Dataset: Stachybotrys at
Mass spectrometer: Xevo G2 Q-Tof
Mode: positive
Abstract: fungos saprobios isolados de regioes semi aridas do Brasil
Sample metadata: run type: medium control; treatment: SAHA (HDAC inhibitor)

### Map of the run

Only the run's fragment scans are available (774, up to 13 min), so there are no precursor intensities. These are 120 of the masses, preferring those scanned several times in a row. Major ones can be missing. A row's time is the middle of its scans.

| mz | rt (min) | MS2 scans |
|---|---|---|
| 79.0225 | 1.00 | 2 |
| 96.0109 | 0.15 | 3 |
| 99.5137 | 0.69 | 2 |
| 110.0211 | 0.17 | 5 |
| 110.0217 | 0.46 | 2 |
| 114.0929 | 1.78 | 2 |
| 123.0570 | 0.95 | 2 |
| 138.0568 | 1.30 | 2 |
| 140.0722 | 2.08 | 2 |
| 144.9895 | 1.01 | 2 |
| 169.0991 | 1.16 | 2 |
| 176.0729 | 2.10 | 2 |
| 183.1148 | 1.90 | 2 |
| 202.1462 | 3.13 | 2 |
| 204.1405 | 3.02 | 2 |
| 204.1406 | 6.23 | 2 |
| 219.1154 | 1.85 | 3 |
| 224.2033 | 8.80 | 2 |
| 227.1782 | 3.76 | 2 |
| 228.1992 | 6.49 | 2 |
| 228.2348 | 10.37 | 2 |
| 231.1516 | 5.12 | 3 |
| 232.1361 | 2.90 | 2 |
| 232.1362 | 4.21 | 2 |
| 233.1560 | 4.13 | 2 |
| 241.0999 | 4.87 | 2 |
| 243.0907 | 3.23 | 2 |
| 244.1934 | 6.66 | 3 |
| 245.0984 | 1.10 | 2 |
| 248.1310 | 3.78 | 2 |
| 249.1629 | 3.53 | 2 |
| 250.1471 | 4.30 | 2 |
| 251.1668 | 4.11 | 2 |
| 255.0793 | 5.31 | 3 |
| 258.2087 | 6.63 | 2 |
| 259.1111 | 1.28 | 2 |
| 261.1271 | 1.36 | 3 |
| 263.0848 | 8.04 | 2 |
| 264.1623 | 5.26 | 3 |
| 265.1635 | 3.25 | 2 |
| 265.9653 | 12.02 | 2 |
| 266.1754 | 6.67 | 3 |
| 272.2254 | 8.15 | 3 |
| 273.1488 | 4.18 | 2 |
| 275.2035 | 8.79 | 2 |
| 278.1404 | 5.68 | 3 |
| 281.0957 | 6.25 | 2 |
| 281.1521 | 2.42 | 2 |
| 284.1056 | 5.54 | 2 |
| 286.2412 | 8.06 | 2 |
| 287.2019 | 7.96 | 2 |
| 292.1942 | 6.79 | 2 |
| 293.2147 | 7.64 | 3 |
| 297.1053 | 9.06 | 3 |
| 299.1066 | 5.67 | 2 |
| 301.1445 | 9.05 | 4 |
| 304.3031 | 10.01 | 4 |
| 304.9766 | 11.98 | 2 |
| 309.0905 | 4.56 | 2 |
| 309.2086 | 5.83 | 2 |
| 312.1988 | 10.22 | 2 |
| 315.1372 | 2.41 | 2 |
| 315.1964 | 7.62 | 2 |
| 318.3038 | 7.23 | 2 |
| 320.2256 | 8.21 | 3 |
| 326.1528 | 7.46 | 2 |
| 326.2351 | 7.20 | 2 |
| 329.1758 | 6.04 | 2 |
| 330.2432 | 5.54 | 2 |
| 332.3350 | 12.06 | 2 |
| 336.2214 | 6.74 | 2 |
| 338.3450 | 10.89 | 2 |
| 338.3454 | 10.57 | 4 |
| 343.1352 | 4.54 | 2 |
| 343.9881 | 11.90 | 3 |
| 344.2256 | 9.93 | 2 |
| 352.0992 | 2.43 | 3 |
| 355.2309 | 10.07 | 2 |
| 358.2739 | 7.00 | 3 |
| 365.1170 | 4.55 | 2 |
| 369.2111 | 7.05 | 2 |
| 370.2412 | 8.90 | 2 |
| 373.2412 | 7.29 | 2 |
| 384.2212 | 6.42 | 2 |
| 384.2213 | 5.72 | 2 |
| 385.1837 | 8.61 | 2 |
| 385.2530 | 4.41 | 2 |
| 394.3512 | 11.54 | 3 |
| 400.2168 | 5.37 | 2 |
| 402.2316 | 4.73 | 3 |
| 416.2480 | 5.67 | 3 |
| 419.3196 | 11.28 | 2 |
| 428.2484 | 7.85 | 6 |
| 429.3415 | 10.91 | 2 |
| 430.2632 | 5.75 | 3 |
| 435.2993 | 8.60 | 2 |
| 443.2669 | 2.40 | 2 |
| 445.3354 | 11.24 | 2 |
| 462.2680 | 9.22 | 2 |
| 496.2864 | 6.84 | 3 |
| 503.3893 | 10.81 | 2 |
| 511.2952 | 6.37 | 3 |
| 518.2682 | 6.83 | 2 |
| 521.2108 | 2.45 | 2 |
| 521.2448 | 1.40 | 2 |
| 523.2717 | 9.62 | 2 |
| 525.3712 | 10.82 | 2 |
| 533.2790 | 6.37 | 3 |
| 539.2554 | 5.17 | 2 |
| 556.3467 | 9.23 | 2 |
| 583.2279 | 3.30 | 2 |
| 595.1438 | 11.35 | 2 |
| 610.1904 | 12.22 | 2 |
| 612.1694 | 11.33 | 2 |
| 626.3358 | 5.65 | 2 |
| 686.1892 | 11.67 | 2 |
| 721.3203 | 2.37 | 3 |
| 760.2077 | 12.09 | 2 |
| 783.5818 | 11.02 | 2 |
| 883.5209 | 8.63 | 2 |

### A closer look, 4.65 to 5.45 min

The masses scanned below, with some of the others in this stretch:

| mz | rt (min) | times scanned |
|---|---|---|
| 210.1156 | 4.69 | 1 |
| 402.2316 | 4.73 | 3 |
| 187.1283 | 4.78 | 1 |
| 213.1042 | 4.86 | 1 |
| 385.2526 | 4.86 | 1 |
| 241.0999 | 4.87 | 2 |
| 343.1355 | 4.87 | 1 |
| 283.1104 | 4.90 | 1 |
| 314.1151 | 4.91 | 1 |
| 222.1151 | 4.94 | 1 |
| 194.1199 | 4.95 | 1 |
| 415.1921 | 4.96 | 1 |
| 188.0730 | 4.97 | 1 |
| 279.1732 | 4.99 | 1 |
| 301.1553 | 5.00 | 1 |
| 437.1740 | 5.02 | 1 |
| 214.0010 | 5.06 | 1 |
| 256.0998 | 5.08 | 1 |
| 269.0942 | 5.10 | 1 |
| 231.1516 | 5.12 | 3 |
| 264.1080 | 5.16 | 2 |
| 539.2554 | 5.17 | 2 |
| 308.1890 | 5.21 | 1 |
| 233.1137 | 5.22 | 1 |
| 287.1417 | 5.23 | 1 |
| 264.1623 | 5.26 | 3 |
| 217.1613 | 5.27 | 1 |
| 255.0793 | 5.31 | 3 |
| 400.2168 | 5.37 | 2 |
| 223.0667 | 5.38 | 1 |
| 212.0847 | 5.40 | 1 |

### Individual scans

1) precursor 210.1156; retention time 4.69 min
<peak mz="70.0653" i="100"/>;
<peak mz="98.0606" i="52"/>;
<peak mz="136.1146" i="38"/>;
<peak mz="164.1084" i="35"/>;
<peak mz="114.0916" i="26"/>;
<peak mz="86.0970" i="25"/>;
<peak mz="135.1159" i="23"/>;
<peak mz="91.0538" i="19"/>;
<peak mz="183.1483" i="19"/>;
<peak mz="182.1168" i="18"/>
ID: Ion formula probably C11H16NO3+. A better scan would help confirm this.
Peaks:
- 70.0653 = C4H8N+
- 86.0970 = C5H12N+
- 91.0538 = C7H7+
- 98.0606 = C5H8NO+
- 114.0916 = C6H12NO+ loss of C5H4O2
- 135.1159 = C10H15+ loss of CHNO3
- 182.1168 = C10H16NO2+ loss of CO

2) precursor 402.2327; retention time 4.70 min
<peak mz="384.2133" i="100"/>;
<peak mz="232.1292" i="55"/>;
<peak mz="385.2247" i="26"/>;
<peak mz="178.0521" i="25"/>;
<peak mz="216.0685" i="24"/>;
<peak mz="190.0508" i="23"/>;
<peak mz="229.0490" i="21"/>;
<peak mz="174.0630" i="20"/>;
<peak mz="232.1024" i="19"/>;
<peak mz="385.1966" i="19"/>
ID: Ion formula probably C23H32NO5+.

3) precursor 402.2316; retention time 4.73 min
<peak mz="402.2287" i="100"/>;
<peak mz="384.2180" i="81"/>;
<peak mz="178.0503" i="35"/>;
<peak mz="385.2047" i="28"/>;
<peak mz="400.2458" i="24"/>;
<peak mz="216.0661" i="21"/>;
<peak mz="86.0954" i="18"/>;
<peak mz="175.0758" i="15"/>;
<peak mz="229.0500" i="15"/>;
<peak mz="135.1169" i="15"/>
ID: C23H32NO5+; most likely C23H31NO5 as [M+H]+. No structure assigned.
Ranked candidates for C23H31NO5 [M+H]+:
- Chartarlactam J, CC1CCC2C(C)(C)C(O)C(O)CC2(C)C12Cc1c(O)cc3c(c1O2)CN=C3O (7%)
- Chartarutine E, CC(=CCCC1(C)C=Cc2c(cc3c(c2O)CNC3=O)O1)CCC(O)C(C)(C)O (5%)
- Chartarutine F, CC(=CCCC1(C)C=Cc2c(O)cc3c(c2O1)CNC3=O)CCC(O)C(C)(C)O (4%)
- none of these (84%)
Peaks:
- 86.0954 = C5H12N+
- 135.1169 = C10H15+
- 175.0758 = C11H11O2+
- 178.0503 = C9H8NO3+
- 216.0661 = C12H10NO3+
- 229.0500 = C13H9O4+
- 384.2180 = C23H30NO4+ loss of H2O
- 402.2287 = C23H32NO5+ (precursor)

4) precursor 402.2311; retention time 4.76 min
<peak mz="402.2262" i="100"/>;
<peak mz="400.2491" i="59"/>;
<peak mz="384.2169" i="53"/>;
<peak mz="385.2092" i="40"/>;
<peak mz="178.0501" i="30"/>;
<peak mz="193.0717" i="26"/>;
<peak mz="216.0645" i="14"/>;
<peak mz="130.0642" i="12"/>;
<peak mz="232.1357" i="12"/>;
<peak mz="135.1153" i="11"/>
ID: Ion formula probably C23H32NO5+.

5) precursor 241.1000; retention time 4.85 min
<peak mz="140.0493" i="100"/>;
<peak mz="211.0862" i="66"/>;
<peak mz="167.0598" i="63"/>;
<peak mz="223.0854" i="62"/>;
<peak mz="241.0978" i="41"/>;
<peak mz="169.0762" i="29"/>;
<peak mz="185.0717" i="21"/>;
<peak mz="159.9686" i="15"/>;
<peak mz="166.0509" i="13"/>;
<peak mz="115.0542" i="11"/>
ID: C14H13N2O2+; most likely C14H12N2O2 as [M+H]+. No structure assigned.
Ranked candidates for C14H12N2O2 [M+H]+:
- 3-hydroxy-1-(9H-pyrido[3,4-b]indol-1-yl)propan-1-one, O=C(CCO)c1nccc2c1[nH]c1ccccc12 (in silico) (19%)
- none of these (81%)
Peaks:
- 115.0542 = C9H7+
- 140.0493 = C10H6N+
- 167.0598 = C11H7N2+ loss of C3H6O2
- 169.0762 = C11H9N2+ loss of C3H4O2
- 185.0717 = C11H9N2O+ loss of C3H4O
- 211.0862 = C13H11N2O+ loss of CH2O
- 223.0854 = C14H11N2O+ loss of H2O
- 241.0978 = C14H13N2O2+ (precursor)

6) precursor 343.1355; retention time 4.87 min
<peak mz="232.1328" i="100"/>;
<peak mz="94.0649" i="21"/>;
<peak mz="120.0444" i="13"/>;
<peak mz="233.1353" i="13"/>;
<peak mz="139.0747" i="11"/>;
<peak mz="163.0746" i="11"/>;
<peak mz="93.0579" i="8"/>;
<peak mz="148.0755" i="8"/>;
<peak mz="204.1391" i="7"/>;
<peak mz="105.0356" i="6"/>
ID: Low-mass fragments fit 94.0649 C6H8N+. Formula candidates: C15H23N2O5S+ 0.21. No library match.

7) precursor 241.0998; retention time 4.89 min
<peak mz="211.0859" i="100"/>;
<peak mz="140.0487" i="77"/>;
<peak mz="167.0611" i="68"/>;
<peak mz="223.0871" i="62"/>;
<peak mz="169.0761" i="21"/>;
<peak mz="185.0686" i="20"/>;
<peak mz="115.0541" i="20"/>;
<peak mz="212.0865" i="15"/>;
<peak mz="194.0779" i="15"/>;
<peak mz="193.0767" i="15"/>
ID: C14H13N2O2+; most likely C14H12N2O2 as [M+H]+. No structure assigned.
Ranked candidates for C14H12N2O2 [M+H]+:
- 3-hydroxy-1-(9H-pyrido[3,4-b]indol-1-yl)propan-1-one, O=C(CCO)c1nccc2c1[nH]c1ccccc12 (in silico) (19%)
- none of these (81%)
Peaks:
- 115.0541 = C9H7+
- 140.0487 = C10H6N+
- 167.0611 = C11H7N2+ loss of C3H6O2
- 169.0761 = C11H9N2+ loss of C3H4O2
- 193.0767 = C13H9N2+ loss of CH4O2
- 211.0859 = C13H11N2O+ loss of CH2O
- 223.0871 = C14H11N2O+ loss of H2O

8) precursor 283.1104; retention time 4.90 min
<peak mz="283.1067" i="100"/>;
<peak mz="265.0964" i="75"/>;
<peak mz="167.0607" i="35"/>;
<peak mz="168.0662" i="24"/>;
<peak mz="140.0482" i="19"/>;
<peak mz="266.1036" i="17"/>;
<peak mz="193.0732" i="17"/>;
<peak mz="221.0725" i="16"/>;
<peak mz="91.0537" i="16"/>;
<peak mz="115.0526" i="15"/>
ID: C16H15N2O3+; most likely C16H14N2O3 as [M+H]+. No structure assigned.
Peaks:
- 91.0537 = C7H7+
- 140.0482 = C10H6N+
- 167.0607 = C11H7N2+
- 168.0662 = C8H10NO3+
- 193.0732 = C10H11NO3+•
- 265.0964 = C16H13N2O2+ loss of H2O
- 266.1036 = C16H14N2O2+•
- 283.1067 = C16H15N2O3+ (precursor)

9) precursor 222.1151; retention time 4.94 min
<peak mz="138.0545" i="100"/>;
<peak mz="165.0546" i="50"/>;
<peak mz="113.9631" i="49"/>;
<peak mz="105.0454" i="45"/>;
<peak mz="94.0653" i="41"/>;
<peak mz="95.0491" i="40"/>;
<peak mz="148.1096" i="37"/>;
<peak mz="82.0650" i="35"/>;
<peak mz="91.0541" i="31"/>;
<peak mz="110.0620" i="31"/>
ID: C12H16NO3+; most likely C12H15NO3 as [M+H]+. No structure assigned.
Peaks:
- 82.0650 = C5H8N+
- 91.0541 = C7H7+
- 94.0653 = C6H8N+
- 95.0491 = C6H7O+
- 138.0545 = C7H8NO2+ loss of C5H8O
- 165.0546 = C9H9O3+ loss of C3H7N

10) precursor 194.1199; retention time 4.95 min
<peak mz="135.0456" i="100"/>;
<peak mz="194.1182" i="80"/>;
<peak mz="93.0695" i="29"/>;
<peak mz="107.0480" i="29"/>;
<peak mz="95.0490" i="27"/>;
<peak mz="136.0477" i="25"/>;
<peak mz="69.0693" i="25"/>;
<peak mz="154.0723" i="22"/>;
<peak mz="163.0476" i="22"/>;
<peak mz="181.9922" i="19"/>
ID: C11H16NO2+; most likely C11H15NO2 as [M+H]+. No structure assigned. Some main peaks are unassigned, so the spectrum may be mixed.

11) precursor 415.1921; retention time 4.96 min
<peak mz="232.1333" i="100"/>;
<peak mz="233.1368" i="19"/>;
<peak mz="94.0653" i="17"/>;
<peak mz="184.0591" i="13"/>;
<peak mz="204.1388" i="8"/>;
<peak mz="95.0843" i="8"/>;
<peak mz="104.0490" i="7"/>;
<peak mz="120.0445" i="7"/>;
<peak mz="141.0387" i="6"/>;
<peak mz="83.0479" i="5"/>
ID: Low-mass fragments fit 104.0490 C7H6N+, 94.0653 C6H8N+. No confident formula. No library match.

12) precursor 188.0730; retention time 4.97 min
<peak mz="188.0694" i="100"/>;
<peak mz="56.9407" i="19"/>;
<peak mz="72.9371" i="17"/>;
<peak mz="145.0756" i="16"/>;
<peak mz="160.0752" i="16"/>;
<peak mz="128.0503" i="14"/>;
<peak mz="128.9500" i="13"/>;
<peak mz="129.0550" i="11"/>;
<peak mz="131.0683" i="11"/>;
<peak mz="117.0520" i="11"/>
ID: Ion formula C11H10NO2+; adduct and structure open. A better scan would help confirm this.

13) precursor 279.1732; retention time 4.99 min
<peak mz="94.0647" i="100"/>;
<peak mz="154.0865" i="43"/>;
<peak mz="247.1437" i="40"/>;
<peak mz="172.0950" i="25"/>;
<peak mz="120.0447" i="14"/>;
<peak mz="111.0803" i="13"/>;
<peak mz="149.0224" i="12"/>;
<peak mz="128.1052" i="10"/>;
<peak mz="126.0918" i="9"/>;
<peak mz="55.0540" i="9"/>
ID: Ion formula probably C15H23N2O3+.
Ranked candidates for C15H22N2O3 [M+H]+:
- methyl N-(7-anilino-7-oxoheptyl)carbamate, COC(=O)NCCCCCCC(=O)Nc1ccccc1 (21%)
- none of these (79%)
Peaks:
- 55.0540 = C4H7+
- 94.0647 = C6H8N+
- 111.0803 = C7H11O+
- 120.0447 = C7H6NO+
- 126.0918 = C7H12NO+
- 149.0224 = C8H5O3+
- 154.0865 = C8H12NO2+
- 247.1437 = C14H19N2O2+ loss of CH4O

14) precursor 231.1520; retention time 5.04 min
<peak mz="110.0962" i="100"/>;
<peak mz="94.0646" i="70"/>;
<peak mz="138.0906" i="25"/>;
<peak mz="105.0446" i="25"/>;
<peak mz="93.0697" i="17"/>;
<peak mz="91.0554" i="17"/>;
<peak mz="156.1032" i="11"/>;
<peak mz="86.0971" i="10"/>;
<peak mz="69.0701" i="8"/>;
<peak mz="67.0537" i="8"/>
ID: [M+H]+ of C14H18N2O; best candidate, uncertain: 7-cyano-N-phenylheptanamide, N#CCCCCCCC(=O)Nc1ccccc1.
Ranked candidates for C14H18N2O [M+H]+:
- 7-cyano-N-phenylheptanamide, N#CCCCCCCC(=O)Nc1ccccc1 (50%)
- none of these (50%)
Peaks:
- 67.0537 = C5H7+
- 69.0701 = C5H9+
- 86.0971 = C5H12N+
- 93.0697 = C7H9+
- 94.0646 = C6H8N+
- 105.0446 = C6H5N2+
- 110.0962 = C7H12N+
- 138.0906 = C8H12NO+ loss of C6H7N

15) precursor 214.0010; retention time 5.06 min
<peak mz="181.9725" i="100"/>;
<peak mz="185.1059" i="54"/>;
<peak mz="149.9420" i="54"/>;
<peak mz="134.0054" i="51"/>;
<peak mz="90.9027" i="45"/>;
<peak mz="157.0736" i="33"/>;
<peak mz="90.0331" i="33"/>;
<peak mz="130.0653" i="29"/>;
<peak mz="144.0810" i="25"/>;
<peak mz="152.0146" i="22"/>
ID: C8H8NO2S2+; most likely C8H7NO2S2 as [M+H]+. No structure assigned. Some main peaks are unassigned, so the spectrum may be mixed.

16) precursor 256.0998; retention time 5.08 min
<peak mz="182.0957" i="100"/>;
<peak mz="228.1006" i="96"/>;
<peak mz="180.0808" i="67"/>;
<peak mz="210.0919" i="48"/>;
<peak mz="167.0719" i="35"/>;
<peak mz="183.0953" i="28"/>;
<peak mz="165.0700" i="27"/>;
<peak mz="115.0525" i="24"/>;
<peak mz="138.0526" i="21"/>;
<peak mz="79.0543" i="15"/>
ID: C15H14NO3+; most likely C15H13NO3 as [M+H]+. No structure assigned.
Peaks:
- 79.0543 = C6H7+
- 165.0700 = C13H9+ loss of C2H5NO3
- 167.0719 = C12H9N+•
- 180.0808 = C13H10N+ loss of C2H4O3
- 182.0957 = C13H12N+ loss of C2H2O3
- 210.0919 = C14H12NO+ loss of CH2O2
- 228.1006 = C14H14NO2+ loss of CO

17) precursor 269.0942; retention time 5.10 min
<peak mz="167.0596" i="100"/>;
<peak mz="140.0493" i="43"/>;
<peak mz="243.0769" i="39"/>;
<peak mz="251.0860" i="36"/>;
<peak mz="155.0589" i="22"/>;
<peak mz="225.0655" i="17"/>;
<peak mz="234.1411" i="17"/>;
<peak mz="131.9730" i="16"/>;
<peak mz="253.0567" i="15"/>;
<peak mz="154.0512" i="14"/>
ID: C15H13N2O3+; most likely C15H12N2O3 as [M+H]+. No structure assigned.
Peaks:
- 140.0493 = C10H6N+
- 154.0512 = C10H6N2+•
- 155.0589 = C10H7N2+
- 167.0596 = C11H7N2+
- 225.0655 = C13H9N2O2+ loss of C2H4O
- 243.0769 = C13H11N2O3+ loss of C2H2

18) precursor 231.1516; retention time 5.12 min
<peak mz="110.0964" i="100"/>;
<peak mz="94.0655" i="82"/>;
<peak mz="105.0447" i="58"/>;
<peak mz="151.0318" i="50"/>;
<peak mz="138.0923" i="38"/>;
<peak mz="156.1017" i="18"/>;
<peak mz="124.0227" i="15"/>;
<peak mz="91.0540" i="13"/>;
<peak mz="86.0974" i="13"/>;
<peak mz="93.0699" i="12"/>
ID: [M+H]+ of C14H18N2O; best candidate, uncertain: 7-cyano-N-phenylheptanamide, N#CCCCCCCC(=O)Nc1ccccc1.
Ranked candidates for C14H18N2O [M+H]+:
- 7-cyano-N-phenylheptanamide, N#CCCCCCCC(=O)Nc1ccccc1 (51%)
- none of these (49%)
Peaks:
- 91.0540 = C7H7+
- 93.0699 = C7H9+
- 94.0655 = C6H8N+
- 105.0447 = C6H5N2+
- 110.0964 = C7H12N+

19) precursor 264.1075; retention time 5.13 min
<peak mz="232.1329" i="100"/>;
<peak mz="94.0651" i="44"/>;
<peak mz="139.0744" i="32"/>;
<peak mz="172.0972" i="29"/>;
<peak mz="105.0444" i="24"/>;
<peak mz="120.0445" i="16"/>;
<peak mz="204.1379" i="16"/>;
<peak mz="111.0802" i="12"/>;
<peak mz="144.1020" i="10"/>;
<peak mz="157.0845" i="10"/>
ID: Low-mass fragments fit 172.0972 C8H14NO3+, 144.1020 C7H14NO2+, 105.0444 C6H5N2+, 94.0651 C6H8N+. Formula candidates: C14H18NO2S+ 0.24. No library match.

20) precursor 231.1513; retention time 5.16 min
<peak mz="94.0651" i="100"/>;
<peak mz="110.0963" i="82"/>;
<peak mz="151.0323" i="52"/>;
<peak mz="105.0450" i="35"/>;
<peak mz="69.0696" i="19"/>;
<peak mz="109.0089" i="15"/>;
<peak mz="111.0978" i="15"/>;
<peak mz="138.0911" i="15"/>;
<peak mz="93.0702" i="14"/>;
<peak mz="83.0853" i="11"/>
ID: C14H19N2O+; most likely C14H18N2O as [M+H]+. No structure assigned.
Ranked candidates for C14H18N2O [M+H]+:
- 7-cyano-N-phenylheptanamide, N#CCCCCCCC(=O)Nc1ccccc1 (52%)
- none of these (48%)
Peaks:
- 69.0696 = C5H9+
- 83.0853 = C6H11+
- 93.0702 = C7H9+
- 94.0651 = C6H8N+
- 105.0450 = C6H5N2+
- 110.0963 = C7H12N+
- 138.0911 = C8H12NO+ loss of C6H7N

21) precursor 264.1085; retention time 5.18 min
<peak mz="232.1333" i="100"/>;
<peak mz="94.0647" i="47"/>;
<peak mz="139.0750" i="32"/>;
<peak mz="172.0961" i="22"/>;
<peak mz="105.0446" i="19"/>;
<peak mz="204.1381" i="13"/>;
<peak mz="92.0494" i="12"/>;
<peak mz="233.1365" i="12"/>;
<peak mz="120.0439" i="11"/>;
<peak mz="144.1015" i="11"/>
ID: Low-mass fragments fit 105.0446 C6H5N2+, 94.0647 C6H8N+. No confident formula. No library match.

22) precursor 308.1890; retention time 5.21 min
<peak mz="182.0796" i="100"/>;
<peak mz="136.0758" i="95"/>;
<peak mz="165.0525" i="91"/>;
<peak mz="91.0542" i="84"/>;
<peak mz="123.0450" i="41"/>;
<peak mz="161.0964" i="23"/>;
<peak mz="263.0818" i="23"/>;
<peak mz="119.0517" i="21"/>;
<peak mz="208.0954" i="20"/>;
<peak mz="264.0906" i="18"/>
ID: C17H26NO4+; most likely C17H25NO4 as [M+H]+. No structure assigned.

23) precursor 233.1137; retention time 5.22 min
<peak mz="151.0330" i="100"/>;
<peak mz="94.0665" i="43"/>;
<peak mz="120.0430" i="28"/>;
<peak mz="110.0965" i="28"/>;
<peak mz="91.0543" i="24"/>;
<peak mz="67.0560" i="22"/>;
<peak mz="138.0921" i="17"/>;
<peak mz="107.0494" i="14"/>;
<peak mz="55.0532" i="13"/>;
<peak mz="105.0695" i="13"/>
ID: [M+H]+ of C13H16N2S; a weak lead is N-Cyclohexyl-1,3-benzothiazol-2-amine, c1ccc2sc(NC3CCCCC3)nc2c1 or something close to it.
Ranked candidates for C13H16N2S [M+H]+:
- N-Cyclohexyl-1,3-benzothiazol-2-amine, c1ccc2sc(NC3CCCCC3)nc2c1 (43%)
- none of these (57%)
Peaks:
- 55.0532 = C4H7+
- 91.0543 = C7H7+
- 105.0695 = C8H9+
- 110.0965 = C7H12N+
- 151.0330 = C7H7N2S+ loss of C6H10

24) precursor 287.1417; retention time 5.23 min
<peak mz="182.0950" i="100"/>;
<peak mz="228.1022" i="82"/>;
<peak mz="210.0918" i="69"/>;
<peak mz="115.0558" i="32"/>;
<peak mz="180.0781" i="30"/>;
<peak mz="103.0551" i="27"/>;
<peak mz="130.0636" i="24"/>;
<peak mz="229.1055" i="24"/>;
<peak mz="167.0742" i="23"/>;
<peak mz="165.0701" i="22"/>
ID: Formula candidates: C16H19N2O3+ 0.78. If right, neutral C16H18N2O3, [M+H]+. Assuming C16H19N2O3+: peaks explained: 228.1022 C14H14NO2+, 210.0918 C14H12NO+, 182.0950 C13H12N+, 165.0701 C13H9+, 103.0551 C8H7+. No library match.

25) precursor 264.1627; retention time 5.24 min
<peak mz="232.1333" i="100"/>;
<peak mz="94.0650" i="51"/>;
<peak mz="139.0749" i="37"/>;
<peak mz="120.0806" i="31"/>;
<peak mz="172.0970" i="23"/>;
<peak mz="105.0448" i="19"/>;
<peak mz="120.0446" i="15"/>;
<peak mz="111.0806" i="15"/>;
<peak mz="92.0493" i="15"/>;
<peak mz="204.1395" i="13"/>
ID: C15H22NO3+; most likely C15H21NO3 as [M+H]+. No structure assigned. Class: Benzene and substituted derivatives.
Ranked candidates for C15H21NO3 [M+H]+:
- 9-anilino-9-oxononanoic acid, O=C(O)CCCCCCCC(=O)Nc1ccccc1 (24%)
- methyl 8-anilino-8-oxooctanoate, COC(=O)CCCCCCC(=O)Nc1ccccc1 (22%)
- none of these (54%)
Peaks:
- 92.0493 = C6H6N+
- 94.0650 = C6H8N+
- 111.0806 = C7H11O+
- 120.0446 = C7H6NO+
- 120.0806 = C8H10N+
- 139.0749 = C8H11O2+
- 172.0970 = C8H14NO3+ loss of C7H8
- 232.1333 = C14H18NO2+ loss of CH4O

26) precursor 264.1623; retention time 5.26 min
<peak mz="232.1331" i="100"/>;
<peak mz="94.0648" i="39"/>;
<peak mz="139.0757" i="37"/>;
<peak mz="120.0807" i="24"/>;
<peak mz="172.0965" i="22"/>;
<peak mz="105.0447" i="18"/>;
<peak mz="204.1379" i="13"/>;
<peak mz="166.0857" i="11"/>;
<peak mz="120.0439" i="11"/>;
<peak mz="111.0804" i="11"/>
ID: C15H22NO3+; most likely C15H21NO3 as [M+H]+. No structure assigned.
Ranked candidates for C15H21NO3 [M+H]+:
- 9-anilino-9-oxononanoic acid, O=C(O)CCCCCCCC(=O)Nc1ccccc1 (24%)
- methyl 8-anilino-8-oxooctanoate, COC(=O)CCCCCCC(=O)Nc1ccccc1 (22%)
- none of these (54%)
Peaks:
- 94.0648 = C6H8N+
- 111.0804 = C7H11O+
- 120.0439 = C7H6NO+
- 120.0807 = C8H10N+
- 139.0757 = C8H11O2+
- 166.0857 = C9H12NO2+ loss of C6H10O
- 172.0965 = C8H14NO3+ loss of C7H8
- 204.1379 = C13H18NO+ loss of C2H4O2
- 232.1331 = C14H18NO2+ loss of CH4O

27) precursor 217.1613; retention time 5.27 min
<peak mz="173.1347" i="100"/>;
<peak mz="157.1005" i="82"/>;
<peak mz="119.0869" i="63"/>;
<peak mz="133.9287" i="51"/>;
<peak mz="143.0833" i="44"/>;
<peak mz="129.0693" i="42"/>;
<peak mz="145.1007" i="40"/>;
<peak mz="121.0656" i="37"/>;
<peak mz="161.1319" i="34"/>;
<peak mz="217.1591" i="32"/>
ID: Ion formula C15H21O+; adduct and structure open. Some main peaks are unassigned, so the spectrum may be mixed.

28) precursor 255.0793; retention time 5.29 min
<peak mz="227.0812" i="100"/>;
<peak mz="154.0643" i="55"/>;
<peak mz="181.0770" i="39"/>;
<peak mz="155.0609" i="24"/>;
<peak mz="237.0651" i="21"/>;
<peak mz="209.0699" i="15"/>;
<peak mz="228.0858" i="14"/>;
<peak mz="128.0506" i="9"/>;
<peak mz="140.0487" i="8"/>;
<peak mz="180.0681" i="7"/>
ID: C14H11N2O3+; most likely C14H10N2O3 as [M+H]+. No structure assigned.
Ranked candidates for C14H10N2O3 [M+H]+:
- 9H-Pyrido(3,4-b)indole-3-carboxylic acid, 1-acetyl-, CC(=O)c1nc(C(=O)O)cc2c1[nH]c1ccccc12 (9%)
- O=C(O)c1cc2c([nH]c3ccccc32)c(C=CO)n1 (in silico) (8%)
- none of these (83%)
Peaks:
- 140.0487 = C10H6N+
- 154.0643 = C11H8N+
- 155.0609 = C10H7N2+
- 209.0699 = C13H9N2O+ loss of CH2O2
- 227.0812 = C13H11N2O2+ loss of CO
- 237.0651 = C14H9N2O2+ loss of H2O

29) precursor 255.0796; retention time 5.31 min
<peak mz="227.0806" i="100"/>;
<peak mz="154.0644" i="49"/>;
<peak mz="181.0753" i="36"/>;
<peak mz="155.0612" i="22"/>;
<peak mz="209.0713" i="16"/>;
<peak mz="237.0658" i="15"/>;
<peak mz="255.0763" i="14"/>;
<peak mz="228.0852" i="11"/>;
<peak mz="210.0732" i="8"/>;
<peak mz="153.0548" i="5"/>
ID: C14H11N2O3+; most likely C14H10N2O3 as [M+H]+. No structure assigned.
Ranked candidates for C14H10N2O3 [M+H]+:
- 9H-Pyrido(3,4-b)indole-3-carboxylic acid, 1-acetyl-, CC(=O)c1nc(C(=O)O)cc2c1[nH]c1ccccc12 (9%)
- O=C(O)c1cc2c([nH]c3ccccc32)c(C=CO)n1 (in silico) (8%)
- none of these (83%)
Peaks:
- 154.0644 = C11H8N+
- 181.0753 = C12H9N2+ loss of C2H2O3
- 209.0713 = C13H9N2O+ loss of CH2O2
- 227.0806 = C13H11N2O2+ loss of CO
- 237.0658 = C14H9N2O2+ loss of H2O
- 255.0763 = C14H11N2O3+ (precursor)

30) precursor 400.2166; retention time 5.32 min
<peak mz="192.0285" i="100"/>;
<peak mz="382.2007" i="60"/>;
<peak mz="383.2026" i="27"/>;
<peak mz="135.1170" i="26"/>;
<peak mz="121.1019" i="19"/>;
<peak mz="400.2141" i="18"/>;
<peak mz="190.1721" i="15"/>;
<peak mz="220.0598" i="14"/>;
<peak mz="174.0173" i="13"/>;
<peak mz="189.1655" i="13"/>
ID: Ion formula probably C23H30NO5+.
Ranked candidates for C23H29NO5 [M+H]+:
- Chartarlactam A, CC1CCC2C(C)(C)C(O)CCC2(C)C12Cc1c(O)cc3c(c1O2)C(=O)NC3=O (20%)
- Spirodihydrobenzofuranlactam V, CC1CCC2C(C)(C)C(O)CCC2(C)C12Cc1c(cc3c(c1O)C(=O)N=C3O)O2 (6%)
- none of these (74%)
Peaks:
- 121.1019 = C9H13+
- 135.1170 = C10H15+
- 190.1721 = C14H22+•
- 192.0285 = C9H6NO4+
- 220.0598 = C11H10NO4+
- 382.2007 = C23H28NO4+ loss of H2O
- 400.2141 = C23H30NO5+ (precursor)

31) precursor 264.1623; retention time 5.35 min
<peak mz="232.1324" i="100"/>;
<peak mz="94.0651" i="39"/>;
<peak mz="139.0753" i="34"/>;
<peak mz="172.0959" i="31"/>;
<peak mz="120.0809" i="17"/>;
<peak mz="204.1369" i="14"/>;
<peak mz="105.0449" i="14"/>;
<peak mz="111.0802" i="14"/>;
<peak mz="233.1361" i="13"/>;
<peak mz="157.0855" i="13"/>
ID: C15H22NO3+; most likely C15H21NO3 as [M+H]+. No structure assigned.
Ranked candidates for C15H21NO3 [M+H]+:
- 9-anilino-9-oxononanoic acid, O=C(O)CCCCCCCC(=O)Nc1ccccc1 (24%)
- methyl 8-anilino-8-oxooctanoate, COC(=O)CCCCCCC(=O)Nc1ccccc1 (22%)
- none of these (54%)
Peaks:
- 94.0651 = C6H8N+
- 111.0802 = C7H11O+
- 120.0809 = C8H10N+
- 139.0753 = C8H11O2+
- 157.0855 = C8H13O3+
- 172.0959 = C8H14NO3+ loss of C7H8
- 204.1369 = C13H18NO+ loss of C2H4O2
- 232.1324 = C14H18NO2+ loss of CH4O

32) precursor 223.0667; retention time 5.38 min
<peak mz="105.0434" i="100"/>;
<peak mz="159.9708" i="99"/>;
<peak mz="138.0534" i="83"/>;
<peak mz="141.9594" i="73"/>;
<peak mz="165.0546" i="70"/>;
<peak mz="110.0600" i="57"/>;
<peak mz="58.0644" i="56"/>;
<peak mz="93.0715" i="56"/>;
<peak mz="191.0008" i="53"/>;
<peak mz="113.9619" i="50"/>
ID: Low-mass fragments fit 58.0644 C3H8N+. No confident formula. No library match.

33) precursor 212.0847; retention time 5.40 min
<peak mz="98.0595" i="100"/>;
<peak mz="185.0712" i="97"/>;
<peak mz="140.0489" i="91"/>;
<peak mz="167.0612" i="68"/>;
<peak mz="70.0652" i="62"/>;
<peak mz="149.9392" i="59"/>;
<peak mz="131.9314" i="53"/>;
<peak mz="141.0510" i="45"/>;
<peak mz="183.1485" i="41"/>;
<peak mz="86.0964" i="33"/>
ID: Ion formula probably C12H10N3O+. A better scan would help confirm this.

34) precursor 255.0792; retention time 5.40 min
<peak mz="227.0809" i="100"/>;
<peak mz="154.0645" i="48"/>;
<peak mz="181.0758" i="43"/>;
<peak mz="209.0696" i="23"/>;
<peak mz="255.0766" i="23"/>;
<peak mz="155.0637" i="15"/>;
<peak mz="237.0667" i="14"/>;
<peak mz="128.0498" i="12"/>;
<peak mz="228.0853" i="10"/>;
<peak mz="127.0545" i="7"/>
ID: Ion formula C14H11N2O3+; adduct and structure open.
Peaks:
- 127.0545 = C10H7+
- 128.0498 = C9H6N+
- 154.0645 = C11H8N+
- 181.0758 = C12H9N2+ loss of C2H2O3
- 209.0696 = C13H9N2O+ loss of CH2O2
- 227.0809 = C13H11N2O2+ loss of CO
- 237.0667 = C14H9N2O2+ loss of H2O
- 255.0766 = C14H11N2O3+ (precursor)

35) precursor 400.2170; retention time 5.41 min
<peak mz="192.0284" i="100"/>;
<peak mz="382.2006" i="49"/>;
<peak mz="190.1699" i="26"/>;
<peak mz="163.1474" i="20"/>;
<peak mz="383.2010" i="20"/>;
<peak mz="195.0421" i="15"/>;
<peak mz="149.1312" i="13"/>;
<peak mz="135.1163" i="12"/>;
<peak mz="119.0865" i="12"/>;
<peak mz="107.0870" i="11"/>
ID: Ion formula probably C23H30NO5+.
Ranked candidates for C23H29NO5 [M+H]+:
- Chartarlactam A, CC1CCC2C(C)(C)C(O)CCC2(C)C12Cc1c(O)cc3c(c1O2)C(=O)NC3=O (19%)
- Spirodihydrobenzofuranlactam V, CC1CCC2C(C)(C)C(O)CCC2(C)C12Cc1c(cc3c(c1O)C(=O)N=C3O)O2 (6%)
- none of these (75%)
Peaks:
- 135.1163 = C10H15+
- 149.1312 = C11H17+
- 163.1474 = C12H19+
- 190.1699 = C14H22+•
- 192.0284 = C9H6NO4+
- 382.2006 = C23H28NO4+ loss of H2O

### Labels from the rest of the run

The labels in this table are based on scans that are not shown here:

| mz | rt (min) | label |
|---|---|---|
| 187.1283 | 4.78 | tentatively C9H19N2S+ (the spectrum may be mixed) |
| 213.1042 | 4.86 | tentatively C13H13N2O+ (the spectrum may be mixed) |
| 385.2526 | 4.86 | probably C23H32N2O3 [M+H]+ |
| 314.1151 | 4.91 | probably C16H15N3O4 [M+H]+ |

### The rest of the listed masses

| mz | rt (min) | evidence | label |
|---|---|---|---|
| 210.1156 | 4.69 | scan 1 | tentatively C11H16NO3+ |
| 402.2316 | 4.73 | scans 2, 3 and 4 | probably C23H31NO5 [M+H]+ |
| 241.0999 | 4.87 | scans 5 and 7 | probably C14H12N2O2 [M+H]+ |
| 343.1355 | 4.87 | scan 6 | unlabelled |
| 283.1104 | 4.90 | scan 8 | probably C16H14N2O3 [M+H]+ |
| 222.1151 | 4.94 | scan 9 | probably C12H15NO3 [M+H]+ |
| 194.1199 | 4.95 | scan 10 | probably C11H15NO2 [M+H]+ (the spectrum may be mixed) |
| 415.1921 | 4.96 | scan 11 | unlabelled |
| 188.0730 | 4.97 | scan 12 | probably C11H10NO2+ |
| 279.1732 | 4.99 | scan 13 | tentatively C15H23N2O3+ |
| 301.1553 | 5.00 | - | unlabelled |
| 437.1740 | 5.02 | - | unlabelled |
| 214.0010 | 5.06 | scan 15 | probably C8H7NO2S2 [M+H]+ (the spectrum may be mixed) |
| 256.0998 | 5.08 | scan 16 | probably C15H13NO3 [M+H]+ |
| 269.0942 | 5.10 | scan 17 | probably C15H12N2O3 [M+H]+ |
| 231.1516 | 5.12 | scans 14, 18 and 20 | tentatively 7-cyano-N-phenylheptanamide, C14H18N2O [M+H]+ |
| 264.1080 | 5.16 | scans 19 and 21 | unlabelled |
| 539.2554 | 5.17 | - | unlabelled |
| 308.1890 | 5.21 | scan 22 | probably C17H25NO4 [M+H]+ |
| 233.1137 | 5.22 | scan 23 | tentatively N-Cyclohexyl-1,3-benzothiazol-2-amine or an isomer, C13H16N2S [M+H]+, usually a lab contaminant |
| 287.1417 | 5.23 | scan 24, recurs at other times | unlabelled (perhaps background, or a peak's tail) |
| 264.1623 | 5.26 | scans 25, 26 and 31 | probably C15H21NO3 [M+H]+ |
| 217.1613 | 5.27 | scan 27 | probably C15H21O+ (the spectrum may be mixed) |
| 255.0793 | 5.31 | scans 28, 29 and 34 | probably C14H10N2O3 [M+H]+ |
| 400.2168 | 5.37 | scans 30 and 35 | tentatively C23H30NO5+ |
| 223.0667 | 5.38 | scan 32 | unlabelled |
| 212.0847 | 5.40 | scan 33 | tentatively C12H10N3O+ |